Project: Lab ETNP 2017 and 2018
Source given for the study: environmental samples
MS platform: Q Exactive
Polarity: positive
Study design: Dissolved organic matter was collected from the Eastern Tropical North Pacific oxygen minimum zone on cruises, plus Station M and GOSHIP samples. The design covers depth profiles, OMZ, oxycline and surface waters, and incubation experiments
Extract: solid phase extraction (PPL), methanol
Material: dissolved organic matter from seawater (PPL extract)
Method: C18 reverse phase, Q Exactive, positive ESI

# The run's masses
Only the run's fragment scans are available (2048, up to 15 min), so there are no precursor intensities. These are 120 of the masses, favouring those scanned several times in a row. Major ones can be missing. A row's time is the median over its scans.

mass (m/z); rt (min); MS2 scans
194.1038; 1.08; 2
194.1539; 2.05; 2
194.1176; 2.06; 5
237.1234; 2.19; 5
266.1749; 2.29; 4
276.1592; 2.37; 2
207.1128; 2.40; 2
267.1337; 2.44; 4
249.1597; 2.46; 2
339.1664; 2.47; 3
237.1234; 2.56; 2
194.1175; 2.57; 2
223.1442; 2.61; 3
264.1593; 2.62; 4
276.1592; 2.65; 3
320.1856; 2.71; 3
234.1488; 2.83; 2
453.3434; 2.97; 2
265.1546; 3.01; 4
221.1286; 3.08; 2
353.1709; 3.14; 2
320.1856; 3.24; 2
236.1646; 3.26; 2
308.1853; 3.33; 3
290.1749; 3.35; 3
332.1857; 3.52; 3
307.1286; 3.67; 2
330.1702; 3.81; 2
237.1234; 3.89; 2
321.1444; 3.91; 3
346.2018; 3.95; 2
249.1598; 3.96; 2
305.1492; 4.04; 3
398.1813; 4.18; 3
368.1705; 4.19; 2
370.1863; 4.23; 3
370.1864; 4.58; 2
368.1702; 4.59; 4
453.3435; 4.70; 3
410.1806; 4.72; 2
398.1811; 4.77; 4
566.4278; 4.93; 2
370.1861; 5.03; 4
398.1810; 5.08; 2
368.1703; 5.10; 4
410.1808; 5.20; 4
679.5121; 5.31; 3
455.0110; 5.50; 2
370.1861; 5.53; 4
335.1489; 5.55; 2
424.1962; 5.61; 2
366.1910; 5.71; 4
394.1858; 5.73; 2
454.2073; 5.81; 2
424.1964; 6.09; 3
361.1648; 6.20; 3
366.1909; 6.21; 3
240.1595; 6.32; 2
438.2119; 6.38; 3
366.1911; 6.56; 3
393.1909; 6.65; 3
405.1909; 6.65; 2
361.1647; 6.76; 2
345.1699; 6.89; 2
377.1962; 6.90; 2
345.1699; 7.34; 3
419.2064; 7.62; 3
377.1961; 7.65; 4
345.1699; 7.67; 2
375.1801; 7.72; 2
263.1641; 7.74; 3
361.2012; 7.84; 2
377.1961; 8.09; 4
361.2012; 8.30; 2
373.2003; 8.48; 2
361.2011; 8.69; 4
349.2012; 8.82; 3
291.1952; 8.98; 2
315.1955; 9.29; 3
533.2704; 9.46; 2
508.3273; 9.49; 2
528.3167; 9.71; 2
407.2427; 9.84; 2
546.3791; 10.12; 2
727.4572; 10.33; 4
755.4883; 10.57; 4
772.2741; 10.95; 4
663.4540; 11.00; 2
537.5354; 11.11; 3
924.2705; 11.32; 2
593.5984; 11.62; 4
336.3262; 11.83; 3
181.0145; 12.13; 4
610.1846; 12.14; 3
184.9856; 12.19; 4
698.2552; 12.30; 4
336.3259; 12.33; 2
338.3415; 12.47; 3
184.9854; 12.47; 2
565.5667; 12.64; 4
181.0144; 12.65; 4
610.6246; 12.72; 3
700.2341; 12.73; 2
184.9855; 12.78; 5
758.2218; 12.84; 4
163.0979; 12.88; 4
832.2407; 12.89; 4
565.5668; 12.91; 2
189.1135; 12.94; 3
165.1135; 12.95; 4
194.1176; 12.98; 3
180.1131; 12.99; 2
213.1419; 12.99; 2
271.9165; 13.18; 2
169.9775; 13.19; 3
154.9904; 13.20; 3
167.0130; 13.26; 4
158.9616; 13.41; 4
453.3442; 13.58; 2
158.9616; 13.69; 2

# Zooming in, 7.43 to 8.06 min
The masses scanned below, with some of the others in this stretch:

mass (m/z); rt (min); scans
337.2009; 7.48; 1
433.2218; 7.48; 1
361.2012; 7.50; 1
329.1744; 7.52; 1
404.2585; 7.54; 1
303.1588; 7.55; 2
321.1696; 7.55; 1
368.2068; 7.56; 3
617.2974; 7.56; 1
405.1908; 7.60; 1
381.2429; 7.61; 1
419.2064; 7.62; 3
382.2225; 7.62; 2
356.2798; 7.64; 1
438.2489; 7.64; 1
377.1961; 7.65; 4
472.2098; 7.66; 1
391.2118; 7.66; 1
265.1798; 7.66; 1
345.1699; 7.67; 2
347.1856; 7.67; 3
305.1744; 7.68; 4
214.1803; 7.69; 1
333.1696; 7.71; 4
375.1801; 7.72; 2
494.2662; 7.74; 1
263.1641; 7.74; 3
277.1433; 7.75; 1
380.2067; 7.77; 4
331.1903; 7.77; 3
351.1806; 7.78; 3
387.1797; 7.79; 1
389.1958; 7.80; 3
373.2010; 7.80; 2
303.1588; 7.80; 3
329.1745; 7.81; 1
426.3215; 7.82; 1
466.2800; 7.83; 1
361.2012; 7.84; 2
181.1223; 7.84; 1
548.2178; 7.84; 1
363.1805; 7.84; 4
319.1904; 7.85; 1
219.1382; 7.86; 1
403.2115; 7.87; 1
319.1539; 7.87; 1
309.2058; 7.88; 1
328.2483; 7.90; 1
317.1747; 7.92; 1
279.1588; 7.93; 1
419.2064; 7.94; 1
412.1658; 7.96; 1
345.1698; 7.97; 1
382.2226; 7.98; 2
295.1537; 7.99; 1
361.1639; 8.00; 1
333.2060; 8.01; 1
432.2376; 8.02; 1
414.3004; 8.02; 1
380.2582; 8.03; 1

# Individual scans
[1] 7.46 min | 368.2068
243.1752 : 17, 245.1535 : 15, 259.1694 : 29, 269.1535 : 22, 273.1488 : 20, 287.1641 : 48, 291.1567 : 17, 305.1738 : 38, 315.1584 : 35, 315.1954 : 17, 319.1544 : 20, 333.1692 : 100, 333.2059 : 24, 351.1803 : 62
C19H30NO6+; most likely C19H26O6 as [M+NH4]+. No structure assigned. (p = 0.94).
Assigned peaks:
  m/z 243.1752 C17H23O+ (loss of C2H7NO5)
  m/z 245.1535 C16H21O2+ (loss of C3H9NO4)
  m/z 259.1694 C17H23O2+ (loss of C2H7NO4)
  m/z 269.1535 C18H21O2+
  m/z 273.1488 C17H21O3+
  m/z 287.1641 C18H23O3+
  m/z 305.1738 C18H25O4+ (loss of CH5NO2)
  m/z 315.1584 C19H23O4+ (loss of 2 H2O + NH3)
  m/z 319.1544 C18H23O5+
  m/z 333.1692 C19H25O5+ (loss of H2O + NH3)
  m/z 351.1803 C19H27O6+ (loss of NH3)

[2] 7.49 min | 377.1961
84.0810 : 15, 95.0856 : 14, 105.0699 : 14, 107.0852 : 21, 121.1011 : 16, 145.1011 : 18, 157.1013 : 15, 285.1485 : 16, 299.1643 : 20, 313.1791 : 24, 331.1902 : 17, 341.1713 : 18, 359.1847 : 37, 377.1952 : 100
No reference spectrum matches. Formula: undetermined. Neutral losses: H2O to 359.1847, CH2O2 to 331.1902, CH2O2 + H2O to 313.1791. Fragments with one fitting formula: 157.1013 C12H13+, 145.1011 C11H13+, 121.1011 C9H13+, 107.0852 C8H11+, 105.0699 C8H9+, 95.0856 C7H11+, 84.0810 C5H10N+. Commonly read as 84.0810 (lysine or pipecolate immonium), though other structures fit.

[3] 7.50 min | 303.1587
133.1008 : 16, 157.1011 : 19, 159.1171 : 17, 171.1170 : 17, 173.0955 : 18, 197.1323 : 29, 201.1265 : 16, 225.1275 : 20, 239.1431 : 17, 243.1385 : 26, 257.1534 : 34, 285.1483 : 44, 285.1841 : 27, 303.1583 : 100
The ion is C18H23O4+. (p = 1.00).
Assigned peaks:
  m/z 133.1008 C10H13+ (loss of C8H10O4)
  m/z 157.1011 C12H13+ (loss of C6H10O4)
  m/z 159.1171 C12H15+ (loss of C6H8O4)
  m/z 171.1170 C13H15+ (loss of C5H8O4)
  m/z 173.0955 C12H13O+ (loss of C6H10O3)
  m/z 197.1323 C15H17+ (loss of C3H6O4)
  m/z 201.1265 C14H17O+ (loss of C4H6O3)
  m/z 225.1275 C16H17O+ (loss of C2H6O3)
  m/z 239.1431 C17H19O+ (loss of CH2O2 + H2O)
  m/z 243.1385 C16H19O2+ (loss of C2H4O2)
  m/z 257.1534 C17H21O2+ (loss of CH2O2)
  m/z 285.1483 C18H21O3+ (loss of H2O)
  m/z 303.1583 precursor

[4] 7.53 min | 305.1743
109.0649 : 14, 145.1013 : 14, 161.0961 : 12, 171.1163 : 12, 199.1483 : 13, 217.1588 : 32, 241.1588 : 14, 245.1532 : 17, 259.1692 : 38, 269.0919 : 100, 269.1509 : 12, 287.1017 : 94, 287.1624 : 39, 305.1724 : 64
The ion is C18H25O4+. (p = 1.00).
Assigned peaks:
  m/z 109.0649 C7H9O+ (loss of C11H16O3)
  m/z 145.1013 C11H13+ (loss of C7H12O4)
  m/z 161.0961 C11H13O+ (loss of C7H12O3)
  m/z 171.1163 C13H15+ (loss of C5H10O4)
  m/z 199.1483 C15H19+ (loss of C3H6O4)
  m/z 217.1588 C15H21O+ (loss of C3H4O3)
  m/z 241.1588 C17H21O+ (loss of CH2O2 + H2O)
  m/z 245.1532 C16H21O2+ (loss of C2H4O2)
  m/z 259.1692 C17H23O2+ (loss of CH2O2)
  m/z 305.1724 precursor

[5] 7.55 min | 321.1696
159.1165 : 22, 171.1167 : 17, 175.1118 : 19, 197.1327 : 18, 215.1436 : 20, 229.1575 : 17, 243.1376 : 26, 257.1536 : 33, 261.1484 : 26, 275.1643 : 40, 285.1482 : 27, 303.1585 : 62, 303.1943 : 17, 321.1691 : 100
C18H25O5+; most likely C18H24O5 as [M+H]+. No structure assigned. (p = 0.90).
Assigned peaks:
  m/z 159.1165 C12H15+ (loss of C6H10O5)
  m/z 171.1167 C13H15+ (loss of C5H10O5)
  m/z 175.1118 C12H15O+ (loss of C6H10O4)
  m/z 197.1327 C15H17+ (loss of C3H8O5)
  m/z 215.1436 C15H19O+ (loss of C3H6O4)
  m/z 243.1376 C16H19O2+ (loss of C2H6O3)
  m/z 257.1536 C17H21O2+ (loss of CH2O2 + H2O)
  m/z 261.1484 C16H21O3+ (loss of C2H4O2)
  m/z 275.1643 C17H23O3+ (loss of CH2O2)
  m/z 285.1482 C18H21O3+ (loss of 2 H2O)
  m/z 303.1585 C18H23O4+ (loss of H2O)
  m/z 321.1691 precursor

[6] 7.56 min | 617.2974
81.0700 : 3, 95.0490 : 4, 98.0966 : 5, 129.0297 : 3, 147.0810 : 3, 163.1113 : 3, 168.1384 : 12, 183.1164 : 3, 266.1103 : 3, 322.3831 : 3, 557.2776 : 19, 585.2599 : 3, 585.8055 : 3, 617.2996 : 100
Tentative composition C34H41N4O7+. (p = 0.55).
Assigned peaks:
  m/z 81.0700 C6H9+
  m/z 95.0490 C6H7O+
  m/z 98.0966 C6H12N+
  m/z 129.0297 C4H5N2O3+
  m/z 147.0810 C10H11O+
  m/z 163.1113 C11H15O+
  m/z 168.1384 C10H18NO+
  m/z 183.1164 C14H15+
  m/z 617.2996 precursor

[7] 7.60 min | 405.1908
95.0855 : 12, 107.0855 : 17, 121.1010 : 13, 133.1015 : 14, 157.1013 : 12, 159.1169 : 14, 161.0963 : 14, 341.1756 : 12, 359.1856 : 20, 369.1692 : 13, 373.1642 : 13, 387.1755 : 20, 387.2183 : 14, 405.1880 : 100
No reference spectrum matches. Formula: undetermined. Neutral losses: CH4O to 373.1642, 2 H2O to 369.1692, CH2O2 to 359.1856, CH2O2 + H2O to 341.1756. Fragments with one fitting formula: 159.1169 C12H15+, 157.1013 C12H13+, 133.1015 C10H13+, 121.1010 C9H13+, 107.0855 C8H11+, 95.0855 C7H11+.

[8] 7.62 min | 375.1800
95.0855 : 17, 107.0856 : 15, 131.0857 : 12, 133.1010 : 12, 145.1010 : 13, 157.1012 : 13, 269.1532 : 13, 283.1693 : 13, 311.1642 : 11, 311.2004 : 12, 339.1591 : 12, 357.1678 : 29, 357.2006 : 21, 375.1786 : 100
The ion is C21H27O6+. (p = 0.99).
Assigned peaks:
  m/z 95.0855 C7H11+
  m/z 107.0856 C8H11+
  m/z 131.0857 C10H11+
  m/z 133.1010 C10H13+
  m/z 145.1010 C11H13+
  m/z 157.1012 C12H13+
  m/z 269.1532 C18H21O2+ (loss of C3H6O4)
  m/z 283.1693 C19H23O2+ (loss of C2H4O4)
  m/z 311.1642 C20H23O3+ (loss of CH2O2 + H2O)
  m/z 339.1591 C21H23O4+ (loss of 2 H2O)
  m/z 375.1786 precursor

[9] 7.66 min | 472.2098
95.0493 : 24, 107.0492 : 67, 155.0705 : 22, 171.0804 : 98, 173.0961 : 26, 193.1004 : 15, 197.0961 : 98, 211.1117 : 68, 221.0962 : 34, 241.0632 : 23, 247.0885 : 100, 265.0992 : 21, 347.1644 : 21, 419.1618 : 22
Tentative composition C23H35ClNO7+. (p = 0.65).
Assigned peaks:
  m/z 95.0493 C6H7O+
  m/z 107.0492 C7H7O+
  m/z 155.0705 C8H11O3+
  m/z 171.0804 C12H11O+
  m/z 173.0961 C12H13O+
  m/z 193.1004 C15H13+
  m/z 197.0961 C14H13O+
  m/z 211.1117 C15H15O+
  m/z 221.0962 C16H13O+
  m/z 241.0632 C12H14ClO3+
  m/z 247.0885 C15H16ClO+
  m/z 265.0992 C15H18ClO2+
  m/z 347.1644 C20H26ClNO2+•
  m/z 419.1618 C23H28ClO5+ (loss of 2 H2O + NH3)

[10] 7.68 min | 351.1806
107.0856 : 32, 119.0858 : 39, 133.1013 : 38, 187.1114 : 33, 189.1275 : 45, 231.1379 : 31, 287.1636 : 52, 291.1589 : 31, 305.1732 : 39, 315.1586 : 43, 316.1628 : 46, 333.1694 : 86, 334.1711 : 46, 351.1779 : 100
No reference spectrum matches. Formula: undetermined. Neutral losses: H2O to 333.1694, 2 H2O to 315.1586, CH2O2 + H2O to 287.1636, C6H10O5 to 189.1275. Fragments with one fitting formula: 133.1013 C10H13+, 119.0858 C9H11+, 107.0856 C8H11+.

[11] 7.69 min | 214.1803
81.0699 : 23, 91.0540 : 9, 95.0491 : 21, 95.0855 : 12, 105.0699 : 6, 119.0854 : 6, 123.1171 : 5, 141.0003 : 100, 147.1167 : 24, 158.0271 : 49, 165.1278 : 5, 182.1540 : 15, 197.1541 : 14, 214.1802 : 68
C12H24NO2+; most likely C12H23NO2 as [M+H]+. No structure assigned.

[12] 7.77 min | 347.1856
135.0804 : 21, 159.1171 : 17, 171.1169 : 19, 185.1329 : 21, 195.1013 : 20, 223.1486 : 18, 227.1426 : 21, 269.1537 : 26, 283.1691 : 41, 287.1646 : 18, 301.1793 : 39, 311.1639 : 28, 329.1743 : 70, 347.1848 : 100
The ion is C20H27O5+. (p = 1.00).
Assigned peaks:
  m/z 135.0804 C9H11O+
  m/z 159.1171 C12H15+ (loss of C8H12O5)
  m/z 171.1169 C13H15+ (loss of C7H12O5)
  m/z 185.1329 C14H17+ (loss of C6H10O5)
  m/z 195.1013 C11H15O3+ (loss of C9H12O2)
  m/z 223.1486 C17H19+ (loss of C3H8O5)
  m/z 227.1426 C16H19O+ (loss of C4H8O4)
  m/z 269.1537 C18H21O2+ (loss of C2H6O3)
  m/z 283.1691 C19H23O2+ (loss of CH2O2 + H2O)
  m/z 287.1646 C18H23O3+ (loss of C2H4O2)
  m/z 301.1793 C19H25O3+ (loss of CH2O2)
  m/z 311.1639 C20H23O3+ (loss of 2 H2O)
  m/z 329.1743 C20H25O4+ (loss of H2O)
  m/z 347.1848 precursor

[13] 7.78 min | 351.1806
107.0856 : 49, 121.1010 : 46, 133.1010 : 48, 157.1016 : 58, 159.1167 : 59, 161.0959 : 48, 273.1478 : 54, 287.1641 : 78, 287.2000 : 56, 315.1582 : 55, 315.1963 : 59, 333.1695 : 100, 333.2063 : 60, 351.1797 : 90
C19H27O6+; most likely C19H26O6 as [M+H]+. No structure assigned. (p = 0.83).
Assigned peaks:
  m/z 107.0856 C8H11+
  m/z 121.1010 C9H13+
  m/z 133.1010 C10H13+
  m/z 157.1016 C12H13+ (loss of C7H14O6)
  m/z 159.1167 C12H15+ (loss of C7H12O6)
  m/z 161.0959 C11H13O+ (loss of C8H14O5)
  m/z 273.1478 C17H21O3+ (loss of C2H6O3)
  m/z 287.1641 C18H23O3+ (loss of CH2O2 + H2O)
  m/z 315.1582 C19H23O4+ (loss of 2 H2O)
  m/z 333.1695 C19H25O5+ (loss of H2O)
  m/z 351.1797 precursor

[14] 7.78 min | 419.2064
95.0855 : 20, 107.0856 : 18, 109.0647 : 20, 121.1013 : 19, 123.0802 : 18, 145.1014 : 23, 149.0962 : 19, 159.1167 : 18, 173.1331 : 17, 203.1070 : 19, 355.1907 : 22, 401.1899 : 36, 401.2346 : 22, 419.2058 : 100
The ion is C23H31O7+. (p = 0.94).
Assigned peaks:
  m/z 95.0855 C7H11+
  m/z 107.0856 C8H11+
  m/z 109.0647 C7H9O+
  m/z 121.1013 C9H13+
  m/z 123.0802 C8H11O+
  m/z 145.1014 C11H13+
  m/z 149.0962 C10H13O+
  m/z 159.1167 C12H15+
  m/z 173.1331 C13H17+
  m/z 203.1070 C13H15O2+
  m/z 355.1907 C22H27O4+ (loss of CH2O2 + H2O)
  m/z 419.2058 precursor

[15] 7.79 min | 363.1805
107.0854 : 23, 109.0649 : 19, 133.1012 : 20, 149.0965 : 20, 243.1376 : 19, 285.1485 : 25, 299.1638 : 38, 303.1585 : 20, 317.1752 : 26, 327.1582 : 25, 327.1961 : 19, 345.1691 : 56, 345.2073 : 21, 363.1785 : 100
The ion is C20H27O6+. (p = 0.99).
Assigned peaks:
  m/z 107.0854 C8H11+
  m/z 109.0649 C7H9O+
  m/z 133.1012 C10H13+
  m/z 149.0965 C10H13O+
  m/z 243.1376 C16H19O2+ (loss of C4H8O4)
  m/z 285.1485 C18H21O3+ (loss of C2H6O3)
  m/z 299.1638 C19H23O3+ (loss of CH2O2 + H2O)
  m/z 303.1585 C18H23O4+ (loss of C2H4O2)
  m/z 317.1752 C19H25O4+ (loss of CH2O2)
  m/z 327.1582 C20H23O4+ (loss of 2 H2O)
  m/z 345.1691 C20H25O5+ (loss of H2O)
  m/z 363.1785 precursor

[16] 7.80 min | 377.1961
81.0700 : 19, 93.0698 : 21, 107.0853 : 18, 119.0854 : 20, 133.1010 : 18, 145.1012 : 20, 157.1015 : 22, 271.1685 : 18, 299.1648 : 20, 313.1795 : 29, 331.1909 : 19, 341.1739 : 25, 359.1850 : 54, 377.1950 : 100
The ion is C21H29O6+. (p = 1.00). Likely class: Prenol lipids.
Assigned peaks:
  m/z 81.0700 C6H9+
  m/z 93.0698 C7H9+
  m/z 107.0853 C8H11+
  m/z 119.0854 C9H11+
  m/z 133.1010 C10H13+
  m/z 145.1012 C11H13+
  m/z 157.1015 C12H13+
  m/z 271.1685 C18H23O2+ (loss of C3H6O4)
  m/z 299.1648 C19H23O3+ (loss of C2H6O3)
  m/z 313.1795 C20H25O3+ (loss of CH2O2 + H2O)
  m/z 331.1909 C20H27O4+ (loss of CH2O2)
  m/z 341.1739 C21H25O4+ (loss of 2 H2O)
  m/z 359.1850 C21H27O5+ (loss of H2O)
  m/z 377.1950 precursor

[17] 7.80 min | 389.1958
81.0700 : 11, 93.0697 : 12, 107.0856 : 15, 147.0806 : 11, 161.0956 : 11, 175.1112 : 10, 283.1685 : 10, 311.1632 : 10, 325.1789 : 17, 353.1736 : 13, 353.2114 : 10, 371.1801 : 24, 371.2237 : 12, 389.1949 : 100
C22H29O6+; most likely C22H28O6 as [M+H]+. No structure assigned. (p = 0.84).
Ranked candidates for C22H28O6 [M+H]+:
  Quassin, COC1=CC(C)C2CC3OC(=O)CC4C(C)=C(OC)C(=O)C(C2(C)C1=O)C34C (0.22)
  COC1=CC(C)C2CC3OC(=O)C=C4C(C)C5OCOC5C(C43C)C2(C)C1=O (0.06)
  CC12CCC(=O)C=C1CCC1C2C(=O)CC2(C)C1CCC21OC(=O)C(O)C1O (0.03)
  something else (0.69)
Assigned peaks:
  m/z 81.0700 C6H9+
  m/z 93.0697 C7H9+
  m/z 107.0856 C8H11+
  m/z 147.0806 C10H11O+
  m/z 161.0956 C11H13O+
  m/z 175.1112 C12H15O+
  m/z 283.1685 C19H23O2+ (loss of C3H6O4)
  m/z 311.1632 C20H23O3+ (loss of C2H6O3)
  m/z 325.1789 C21H25O3+ (loss of CH2O2 + H2O)
  m/z 353.1736 C22H25O4+ (loss of 2 H2O)
  m/z 389.1949 precursor

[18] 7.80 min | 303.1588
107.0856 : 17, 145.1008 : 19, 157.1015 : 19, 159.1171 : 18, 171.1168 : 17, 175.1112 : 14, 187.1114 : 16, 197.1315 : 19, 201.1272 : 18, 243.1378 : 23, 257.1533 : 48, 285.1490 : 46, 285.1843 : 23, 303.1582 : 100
The ion is C18H23O4+. (p = 1.00).
Assigned peaks:
  m/z 107.0856 C8H11+ (loss of C10H12O4)
  m/z 145.1008 C11H13+ (loss of C7H10O4)
  m/z 157.1015 C12H13+ (loss of C6H10O4)
  m/z 159.1171 C12H15+ (loss of C6H8O4)
  m/z 171.1168 C13H15+ (loss of C5H8O4)
  m/z 175.1112 C12H15O+ (loss of C6H8O3)
  m/z 187.1114 C13H15O+ (loss of C5H8O3)
  m/z 197.1315 C15H17+ (loss of C3H6O4)
  m/z 201.1272 C14H17O+ (loss of C4H6O3)
  m/z 243.1378 C16H19O2+ (loss of C2H4O2)
  m/z 257.1533 C17H21O2+ (loss of CH2O2)
  m/z 285.1490 C18H21O3+ (loss of H2O)
  m/z 303.1582 precursor

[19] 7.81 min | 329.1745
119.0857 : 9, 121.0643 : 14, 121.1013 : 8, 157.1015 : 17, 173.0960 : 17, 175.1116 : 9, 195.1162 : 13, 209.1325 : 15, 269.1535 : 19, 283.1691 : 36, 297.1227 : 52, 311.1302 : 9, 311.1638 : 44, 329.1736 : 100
C20H25O4+; most likely C20H24O4 as [M+H]+. No structure assigned. (p = 0.71).
Ranked candidates for C20H24O4 [M+H]+:
  Crocetin, CC(C=CC=C(C)C(=O)O)=CC=CC=C(C)C=CC=C(C)C(=O)O (0.30)
  Bharangin, CC(C)C1=CC2=CC=C3C(C)(C)CC(=O)OC3(C)CC2=C(O)C1=O (0.07)
  C=C(C)C1C(=O)CCC(=C)C2C1C1(C)C=C3CC(C)C(=O)C32OO1 (0.03)
  something else (0.60)
Assigned peaks:
  m/z 119.0857 C9H11+
  m/z 121.0643 C8H9O+
  m/z 121.1013 C9H13+
  m/z 157.1015 C12H13+ (loss of C8H12O4)
  m/z 173.0960 C12H13O+ (loss of C8H12O3)
  m/z 175.1116 C12H15O+ (loss of C8H10O3)
  m/z 195.1162 C15H15+ (loss of C5H10O4)
  m/z 209.1325 C16H17+ (loss of C4H8O4)
  m/z 269.1535 C18H21O2+ (loss of C2H4O2)
  m/z 283.1691 C19H23O2+ (loss of CH2O2)
  m/z 311.1638 C20H23O3+ (loss of H2O)
  m/z 329.1736 precursor

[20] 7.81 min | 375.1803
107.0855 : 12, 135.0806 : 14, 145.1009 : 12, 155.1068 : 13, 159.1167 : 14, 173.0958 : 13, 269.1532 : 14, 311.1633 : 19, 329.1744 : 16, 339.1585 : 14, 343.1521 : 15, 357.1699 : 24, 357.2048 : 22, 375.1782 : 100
The ion is C21H27O6+. (p = 1.00).
Assigned peaks:
  m/z 107.0855 C8H11+
  m/z 135.0806 C9H11O+
  m/z 145.1009 C11H13+
  m/z 155.1068 C9H15O2+
  m/z 159.1167 C12H15+
  m/z 173.0958 C12H13O+
  m/z 269.1532 C18H21O2+ (loss of C3H6O4)
  m/z 311.1633 C20H23O3+ (loss of CH2O2 + H2O)
  m/z 329.1744 C20H25O4+ (loss of CH2O2)
  m/z 339.1585 C21H23O4+ (loss of 2 H2O)
  m/z 357.1699 C21H25O5+ (loss of H2O)
  m/z 375.1782 precursor

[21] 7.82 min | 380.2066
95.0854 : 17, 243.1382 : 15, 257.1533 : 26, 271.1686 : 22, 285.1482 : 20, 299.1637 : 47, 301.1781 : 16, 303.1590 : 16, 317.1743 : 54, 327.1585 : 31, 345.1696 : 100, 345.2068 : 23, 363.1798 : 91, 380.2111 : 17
C20H30NO6+; most likely C20H26O6 as [M+NH4]+. No structure assigned. (p = 0.97).
Assigned peaks:
  m/z 95.0854 C7H11+
  m/z 243.1382 C16H19O2+ (loss of C4H11NO4)
  m/z 257.1533 C17H21O2+ (loss of C3H9NO4)
  m/z 271.1686 C18H23O2+ (loss of C2H7NO4)
  m/z 285.1482 C18H21O3+
  m/z 299.1637 C19H23O3+
  m/z 303.1590 C18H23O4+ (loss of C2H7NO2)
  m/z 317.1743 C19H25O4+ (loss of CH5NO2)
  m/z 327.1585 C20H23O4+ (loss of 2 H2O + NH3)
  m/z 345.1696 C20H25O5+ (loss of H2O + NH3)
  m/z 363.1798 C20H27O6+ (loss of NH3)
  m/z 380.2111 precursor

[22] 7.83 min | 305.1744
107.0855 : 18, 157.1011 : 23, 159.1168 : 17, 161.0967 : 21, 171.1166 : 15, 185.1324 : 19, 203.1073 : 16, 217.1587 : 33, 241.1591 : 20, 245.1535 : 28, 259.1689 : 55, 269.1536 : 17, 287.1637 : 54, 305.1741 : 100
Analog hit: parthenolide | C=C1C(=O)OC2C1CCC(C)=CCCC1(C)OC21 | [M+H]+ | delta +56.0262 | +C3H4O. Ion C18H25O4+, neutral C18H24O4. Treat the relationship as a lead only.
Assigned peaks:
  m/z 107.0855 C8H11+ (loss of C10H14O4)
  m/z 157.1011 C12H13+ (loss of C6H12O4)
  m/z 159.1168 C12H15+ (loss of C6H10O4)
  m/z 161.0967 C11H13O+ (loss of C7H12O3)
  m/z 171.1166 C13H15+ (loss of C5H10O4)
  m/z 185.1324 C14H17+ (loss of C4H8O4)
  m/z 203.1073 C13H15O2+ (loss of C5H10O2)
  m/z 217.1587 C15H21O+ (loss of C3H4O3)
  m/z 241.1591 C17H21O+ (loss of CH2O2 + H2O)
  m/z 245.1535 C16H21O2+ (loss of C2H4O2)
  m/z 259.1689 C17H23O2+ (loss of CH2O2)
  m/z 269.1536 C18H21O2+ (loss of 2 H2O)
  m/z 287.1637 C18H23O3+ (loss of H2O)
  m/z 305.1741 precursor

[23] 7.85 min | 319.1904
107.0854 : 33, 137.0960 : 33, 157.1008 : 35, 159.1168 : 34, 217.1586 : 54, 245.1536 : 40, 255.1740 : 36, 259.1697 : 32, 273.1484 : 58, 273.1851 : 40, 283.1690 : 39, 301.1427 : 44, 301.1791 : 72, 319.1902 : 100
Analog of parthenolide (C=C1C(=O)OC2C1CCC(C)=CCCC1(C)OC21); mass difference +70.0419, +C4H6O. That gives C19H26O4 ([M+H]+). The scaffold is a hypothesis.
Assigned peaks:
  m/z 107.0854 C8H11+
  m/z 137.0960 C9H13O+ (loss of C10H14O3)
  m/z 157.1008 C12H13+ (loss of C7H14O4)
  m/z 159.1168 C12H15+ (loss of C7H12O4)
  m/z 217.1586 C15H21O+ (loss of C4H6O3)
  m/z 245.1536 C16H21O2+ (loss of C3H6O2)
  m/z 255.1740 C18H23O+ (loss of CH2O2 + H2O)
  m/z 259.1697 C17H23O2+ (loss of C2H4O2)
  m/z 273.1484 C17H21O3+ (loss of C2H6O)
  m/z 273.1851 C18H25O2+ (loss of CH2O2)
  m/z 283.1690 C19H23O2+ (loss of 2 H2O)
  m/z 301.1791 C19H25O3+ (loss of H2O)
  m/z 319.1902 precursor

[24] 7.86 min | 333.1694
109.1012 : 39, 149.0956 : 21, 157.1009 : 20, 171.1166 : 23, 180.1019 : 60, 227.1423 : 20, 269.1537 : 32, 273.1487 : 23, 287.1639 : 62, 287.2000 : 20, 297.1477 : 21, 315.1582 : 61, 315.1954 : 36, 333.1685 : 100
The ion is C19H25O5+. (p = 1.00).
Assigned peaks:
  m/z 109.1012 C8H13+
  m/z 149.0956 C10H13O+ (loss of C9H12O4)
  m/z 157.1009 C12H13+ (loss of C7H12O5)
  m/z 171.1166 C13H15+ (loss of C6H10O5)
  m/z 227.1423 C16H19O+ (loss of C3H6O4)
  m/z 269.1537 C18H21O2+ (loss of CH2O2 + H2O)
  m/z 273.1487 C17H21O3+ (loss of C2H4O2)
  m/z 287.1639 C18H23O3+ (loss of CH2O2)
  m/z 297.1477 C19H21O3+ (loss of 2 H2O)
  m/z 315.1582 C19H23O4+ (loss of H2O)
  m/z 333.1685 precursor

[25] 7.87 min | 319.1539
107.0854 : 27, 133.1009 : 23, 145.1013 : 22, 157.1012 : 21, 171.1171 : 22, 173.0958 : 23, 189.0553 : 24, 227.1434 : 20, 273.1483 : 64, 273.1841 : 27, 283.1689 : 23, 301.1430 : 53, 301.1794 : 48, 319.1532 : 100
The ion is C18H23O5+. (p = 1.00).
Assigned peaks:
  m/z 107.0854 C8H11+
  m/z 133.1009 C10H13+ (loss of C8H10O5)
  m/z 145.1013 C11H13+ (loss of C7H10O5)
  m/z 157.1012 C12H13+ (loss of C6H10O5)
  m/z 171.1171 C13H15+ (loss of C5H8O5)
  m/z 173.0958 C12H13O+ (loss of C6H10O4)
  m/z 189.0553 C11H9O3+ (loss of C7H14O2)
  m/z 227.1434 C16H19O+ (loss of C2H4O4)
  m/z 273.1483 C17H21O3+ (loss of CH2O2)
  m/z 301.1430 C18H21O4+ (loss of H2O)
  m/z 319.1532 precursor

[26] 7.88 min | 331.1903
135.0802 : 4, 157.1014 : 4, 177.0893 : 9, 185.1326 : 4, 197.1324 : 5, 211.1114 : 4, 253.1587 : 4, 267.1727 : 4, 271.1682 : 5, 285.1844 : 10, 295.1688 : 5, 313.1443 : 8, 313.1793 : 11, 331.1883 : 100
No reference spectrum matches. Formula: undetermined. Neutral losses: H2O to 313.1793, 2 H2O to 295.1688, CH2O2 to 285.1844, C2H4O2 to 271.1682. Fragments with one fitting formula: 157.1014 C12H13+, 135.0802 C9H11O+.

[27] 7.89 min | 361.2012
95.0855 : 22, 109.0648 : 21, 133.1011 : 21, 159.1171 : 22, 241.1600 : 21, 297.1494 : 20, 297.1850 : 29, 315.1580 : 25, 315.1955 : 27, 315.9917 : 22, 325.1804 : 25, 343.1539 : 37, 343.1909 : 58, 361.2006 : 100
The ion is C21H29O5+. (p = 1.00).
Assigned peaks:
  m/z 95.0855 C7H11+
  m/z 109.0648 C7H9O+
  m/z 133.1011 C10H13+
  m/z 159.1171 C12H15+
  m/z 297.1494 C19H21O3+
  m/z 297.1850 C20H25O2+ (loss of CH2O2 + H2O)
  m/z 315.1580 C19H23O4+ (loss of C2H6O)
  m/z 315.1955 C20H27O3+ (loss of CH2O2)
  m/z 325.1804 C21H25O3+ (loss of 2 H2O)
  m/z 343.1909 C21H27O4+ (loss of H2O)
  m/z 361.2006 precursor

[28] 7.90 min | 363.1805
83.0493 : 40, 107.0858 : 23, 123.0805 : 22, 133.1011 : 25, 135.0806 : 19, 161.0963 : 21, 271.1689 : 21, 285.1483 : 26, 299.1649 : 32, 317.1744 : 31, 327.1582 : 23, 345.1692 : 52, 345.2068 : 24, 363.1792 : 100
The ion is C20H27O6+. (p = 1.00).
Assigned peaks:
  m/z 83.0493 C5H7O+
  m/z 107.0858 C8H11+
  m/z 123.0805 C8H11O+
  m/z 133.1011 C10H13+
  m/z 135.0806 C9H11O+
  m/z 161.0963 C11H13O+
  m/z 271.1689 C18H23O2+ (loss of C2H4O4)
  m/z 285.1483 C18H21O3+ (loss of C2H6O3)
  m/z 299.1649 C19H23O3+ (loss of CH2O2 + H2O)
  m/z 317.1744 C19H25O4+ (loss of CH2O2)
  m/z 327.1582 C20H23O4+ (loss of 2 H2O)
  m/z 345.1692 C20H25O5+ (loss of H2O)
  m/z 363.1792 precursor

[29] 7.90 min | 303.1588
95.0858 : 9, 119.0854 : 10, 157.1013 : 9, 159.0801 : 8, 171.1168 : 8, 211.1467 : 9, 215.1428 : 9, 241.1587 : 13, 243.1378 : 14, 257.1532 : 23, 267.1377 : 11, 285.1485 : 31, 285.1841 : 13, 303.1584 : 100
The ion is C18H23O4+. (p = 1.00).
Assigned peaks:
  m/z 95.0858 C7H11+
  m/z 119.0854 C9H11+ (loss of C9H12O4)
  m/z 157.1013 C12H13+ (loss of C6H10O4)
  m/z 159.0801 C11H11O+ (loss of C7H12O3)
  m/z 171.1168 C13H15+ (loss of C5H8O4)
  m/z 215.1428 C15H19O+ (loss of C3H4O3)
  m/z 241.1587 C17H21O+ (loss of CH2O3)
  m/z 243.1378 C16H19O2+ (loss of C2H4O2)
  m/z 257.1532 C17H21O2+ (loss of CH2O2)
  m/z 267.1377 C18H19O2+ (loss of 2 H2O)
  m/z 285.1485 C18H21O3+ (loss of H2O)
  m/z 303.1584 precursor

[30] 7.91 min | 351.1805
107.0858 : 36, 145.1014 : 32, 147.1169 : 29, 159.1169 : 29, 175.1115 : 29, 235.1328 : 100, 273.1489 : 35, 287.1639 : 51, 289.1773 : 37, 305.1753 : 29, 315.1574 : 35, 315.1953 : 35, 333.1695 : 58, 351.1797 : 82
C19H27O6+; most likely C19H26O6 as [M+H]+. No structure assigned. (p = 0.82).
Assigned peaks:
  m/z 107.0858 C8H11+
  m/z 145.1014 C11H13+
  m/z 147.1169 C11H15+
  m/z 159.1169 C12H15+ (loss of C7H12O6)
  m/z 175.1115 C12H15O+ (loss of C7H12O5)
  m/z 235.1328 C14H19O3+ (loss of C5H8O3)
  m/z 273.1489 C17H21O3+ (loss of C2H6O3)
  m/z 287.1639 C18H23O3+ (loss of CH2O2 + H2O)
  m/z 305.1753 C18H25O4+ (loss of CH2O2)
  m/z 333.1695 C19H25O5+ (loss of H2O)
  m/z 351.1797 precursor

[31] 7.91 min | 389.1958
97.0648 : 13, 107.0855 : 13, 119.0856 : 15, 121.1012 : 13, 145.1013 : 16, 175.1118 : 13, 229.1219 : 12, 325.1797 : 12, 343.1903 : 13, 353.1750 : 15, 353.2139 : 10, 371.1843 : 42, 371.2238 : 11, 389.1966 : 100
The ion is C22H29O6+. (p = 1.00).
Assigned peaks:
  m/z 97.0648 C6H9O+
  m/z 107.0855 C8H11+
  m/z 119.0856 C9H11+
  m/z 121.1012 C9H13+
  m/z 145.1013 C11H13+
  m/z 175.1118 C12H15O+
  m/z 229.1219 C15H17O2+ (loss of C7H12O4)
  m/z 325.1797 C21H25O3+ (loss of CH2O2 + H2O)
  m/z 343.1903 C21H27O4+ (loss of CH2O2)
  m/z 353.1750 C22H25O4+ (loss of 2 H2O)
  m/z 371.1843 C22H27O5+ (loss of H2O)
  m/z 389.1966 precursor

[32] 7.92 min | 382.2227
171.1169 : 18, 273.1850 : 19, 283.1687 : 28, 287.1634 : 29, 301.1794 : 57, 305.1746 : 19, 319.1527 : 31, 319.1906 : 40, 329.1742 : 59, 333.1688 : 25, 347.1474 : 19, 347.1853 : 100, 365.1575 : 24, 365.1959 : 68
C20H32NO6+; most likely C20H28O6 as [M+NH4]+. No structure assigned. (p = 0.97).
Assigned peaks:
  m/z 171.1169 C13H15+
  m/z 273.1850 C18H25O2+ (loss of C2H7NO4)
  m/z 283.1687 C19H23O2+
  m/z 287.1634 C18H23O3+
  m/z 301.1794 C19H25O3+
  m/z 305.1746 C18H25O4+ (loss of C2H7NO2)
  m/z 319.1906 C19H27O4+ (loss of CH5NO2)
  m/z 329.1742 C20H25O4+ (loss of 2 H2O + NH3)
  m/z 333.1688 C19H25O5+
  m/z 347.1853 C20H27O5+ (loss of H2O + NH3)
  m/z 365.1959 C20H29O6+ (loss of NH3)

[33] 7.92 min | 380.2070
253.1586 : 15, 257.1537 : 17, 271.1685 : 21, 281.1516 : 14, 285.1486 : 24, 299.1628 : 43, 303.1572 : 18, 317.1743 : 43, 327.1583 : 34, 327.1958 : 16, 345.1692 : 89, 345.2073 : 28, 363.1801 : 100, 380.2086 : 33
C20H30NO6+; most likely C20H26O6 as [M+NH4]+. No structure assigned. (p = 0.96).
Assigned peaks:
  m/z 253.1586 C18H21O+
  m/z 257.1537 C17H21O2+ (loss of C3H9NO4)
  m/z 271.1685 C18H23O2+ (loss of C2H7NO4)
  m/z 285.1486 C18H21O3+
  m/z 317.1743 C19H25O4+ (loss of CH5NO2)
  m/z 327.1583 C20H23O4+ (loss of 2 H2O + NH3)
  m/z 345.1692 C20H25O5+ (loss of H2O + NH3)
  m/z 363.1801 C20H27O6+ (loss of NH3)
  m/z 380.2086 precursor

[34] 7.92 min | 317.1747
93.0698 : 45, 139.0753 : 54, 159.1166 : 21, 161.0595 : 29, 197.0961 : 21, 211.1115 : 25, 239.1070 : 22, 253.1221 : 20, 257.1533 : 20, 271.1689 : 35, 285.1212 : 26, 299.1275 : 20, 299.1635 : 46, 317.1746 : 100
The ion is C19H25O4+. (p = 1.00).
Assigned peaks:
  m/z 93.0698 C7H9+
  m/z 139.0753 C8H11O2+ (loss of C11H14O2)
  m/z 159.1166 C12H15+ (loss of C7H10O4)
  m/z 161.0595 C10H9O2+ (loss of C9H16O2)
  m/z 197.0961 C14H13O+ (loss of C5H12O3)
  m/z 211.1115 C15H15O+ (loss of C4H10O3)
  m/z 239.1070 C16H15O2+
  m/z 253.1221 C17H17O2+
  m/z 257.1533 C17H21O2+ (loss of C2H4O2)
  m/z 271.1689 C18H23O2+ (loss of CH2O2)
  m/z 299.1635 C19H23O3+ (loss of H2O)
  m/z 317.1746 precursor

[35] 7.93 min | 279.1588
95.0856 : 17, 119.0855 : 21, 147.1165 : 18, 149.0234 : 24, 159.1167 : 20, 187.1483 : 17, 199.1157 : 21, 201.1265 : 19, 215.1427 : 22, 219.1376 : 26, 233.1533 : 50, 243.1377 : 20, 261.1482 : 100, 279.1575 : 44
Tentative composition C14H24NaO4+. (p = 0.74).
Assigned peaks:
  m/z 95.0856 C7H11+ (loss of C7H13NaO4)
  m/z 119.0855 C9H11+
  m/z 147.1165 C11H15+
  m/z 159.1167 C12H15+
  m/z 187.1483 C14H19+
  m/z 201.1265 C14H17O+
  m/z 219.1376 C14H19O2+
  m/z 279.1575 precursor

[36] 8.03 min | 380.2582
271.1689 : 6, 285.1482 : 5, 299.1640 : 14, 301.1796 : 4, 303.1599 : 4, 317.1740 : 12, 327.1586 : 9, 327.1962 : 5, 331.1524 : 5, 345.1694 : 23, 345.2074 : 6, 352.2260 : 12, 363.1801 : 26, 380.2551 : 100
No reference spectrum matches. Formula: undetermined. Neutral losses: C2H4 to 352.2260.

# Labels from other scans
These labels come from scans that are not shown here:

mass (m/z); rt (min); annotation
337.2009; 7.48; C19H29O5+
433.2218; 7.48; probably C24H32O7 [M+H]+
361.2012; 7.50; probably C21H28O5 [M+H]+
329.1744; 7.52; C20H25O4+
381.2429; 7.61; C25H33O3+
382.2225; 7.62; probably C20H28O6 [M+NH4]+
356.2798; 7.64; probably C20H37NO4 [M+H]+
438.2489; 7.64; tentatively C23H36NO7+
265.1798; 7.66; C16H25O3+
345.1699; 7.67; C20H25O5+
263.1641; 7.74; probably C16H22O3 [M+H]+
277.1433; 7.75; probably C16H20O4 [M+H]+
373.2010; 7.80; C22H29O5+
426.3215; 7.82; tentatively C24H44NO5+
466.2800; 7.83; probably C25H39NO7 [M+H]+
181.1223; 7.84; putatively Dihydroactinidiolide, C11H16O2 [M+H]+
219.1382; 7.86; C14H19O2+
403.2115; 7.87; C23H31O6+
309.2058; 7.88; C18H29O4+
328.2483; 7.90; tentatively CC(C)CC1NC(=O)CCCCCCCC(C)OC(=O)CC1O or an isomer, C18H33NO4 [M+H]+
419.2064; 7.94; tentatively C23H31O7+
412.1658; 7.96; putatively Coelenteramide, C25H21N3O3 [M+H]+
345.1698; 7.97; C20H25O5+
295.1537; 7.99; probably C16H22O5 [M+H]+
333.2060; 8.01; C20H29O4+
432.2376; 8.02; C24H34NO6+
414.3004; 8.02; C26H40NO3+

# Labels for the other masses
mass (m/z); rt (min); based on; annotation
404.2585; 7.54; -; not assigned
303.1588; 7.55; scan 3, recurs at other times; C18H23O4+ (perhaps background, or a peak's tail)
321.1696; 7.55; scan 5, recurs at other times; probably C18H24O5 [M+H]+ (perhaps background, or a peak's tail)
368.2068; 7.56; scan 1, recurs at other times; probably C19H26O6 [M+NH4]+ (perhaps background, or a peak's tail)
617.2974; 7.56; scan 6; tentatively C34H41N4O7+
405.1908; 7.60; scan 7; not assigned
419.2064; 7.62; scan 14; C23H31O7+
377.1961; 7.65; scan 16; C21H29O6+
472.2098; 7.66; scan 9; tentatively C23H35ClNO7+
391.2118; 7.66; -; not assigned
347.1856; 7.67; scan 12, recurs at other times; C20H27O5+ (perhaps background, or a peak's tail)
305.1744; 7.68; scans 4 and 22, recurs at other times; probably C18H24O4 [M+H]+ (perhaps background, or a peak's tail)
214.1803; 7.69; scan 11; probably C12H23NO2 [M+H]+
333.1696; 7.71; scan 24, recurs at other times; C19H25O5+ (perhaps background, or a peak's tail)
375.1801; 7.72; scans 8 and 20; C21H27O6+
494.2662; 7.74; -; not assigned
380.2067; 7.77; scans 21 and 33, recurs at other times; probably C20H26O6 [M+NH4]+ (perhaps background, or a peak's tail)
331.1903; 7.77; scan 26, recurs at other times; not assigned (perhaps background, or a peak's tail)
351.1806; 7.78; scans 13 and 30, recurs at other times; probably C19H26O6 [M+H]+ (perhaps background, or a peak's tail)
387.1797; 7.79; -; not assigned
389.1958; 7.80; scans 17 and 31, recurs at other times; probably C22H28O6 [M+H]+ (perhaps background, or a peak's tail)
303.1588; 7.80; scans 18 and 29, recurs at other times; C18H23O4+ (perhaps background, or a peak's tail)
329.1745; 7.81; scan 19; probably C20H24O4 [M+H]+
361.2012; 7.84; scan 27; C21H29O5+
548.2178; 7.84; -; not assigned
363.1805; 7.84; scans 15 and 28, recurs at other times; C20H27O6+ (perhaps background, or a peak's tail)
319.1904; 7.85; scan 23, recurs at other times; probably C19H26O4 [M+H]+ (perhaps background, or a peak's tail)
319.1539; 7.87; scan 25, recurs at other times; C18H23O5+ (perhaps background, or a peak's tail)
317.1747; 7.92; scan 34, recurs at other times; C19H25O4+ (perhaps background, or a peak's tail)
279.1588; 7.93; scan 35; tentatively C14H24NaO4+
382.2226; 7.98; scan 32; probably C20H28O6 [M+NH4]+
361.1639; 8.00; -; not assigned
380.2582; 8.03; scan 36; not assigned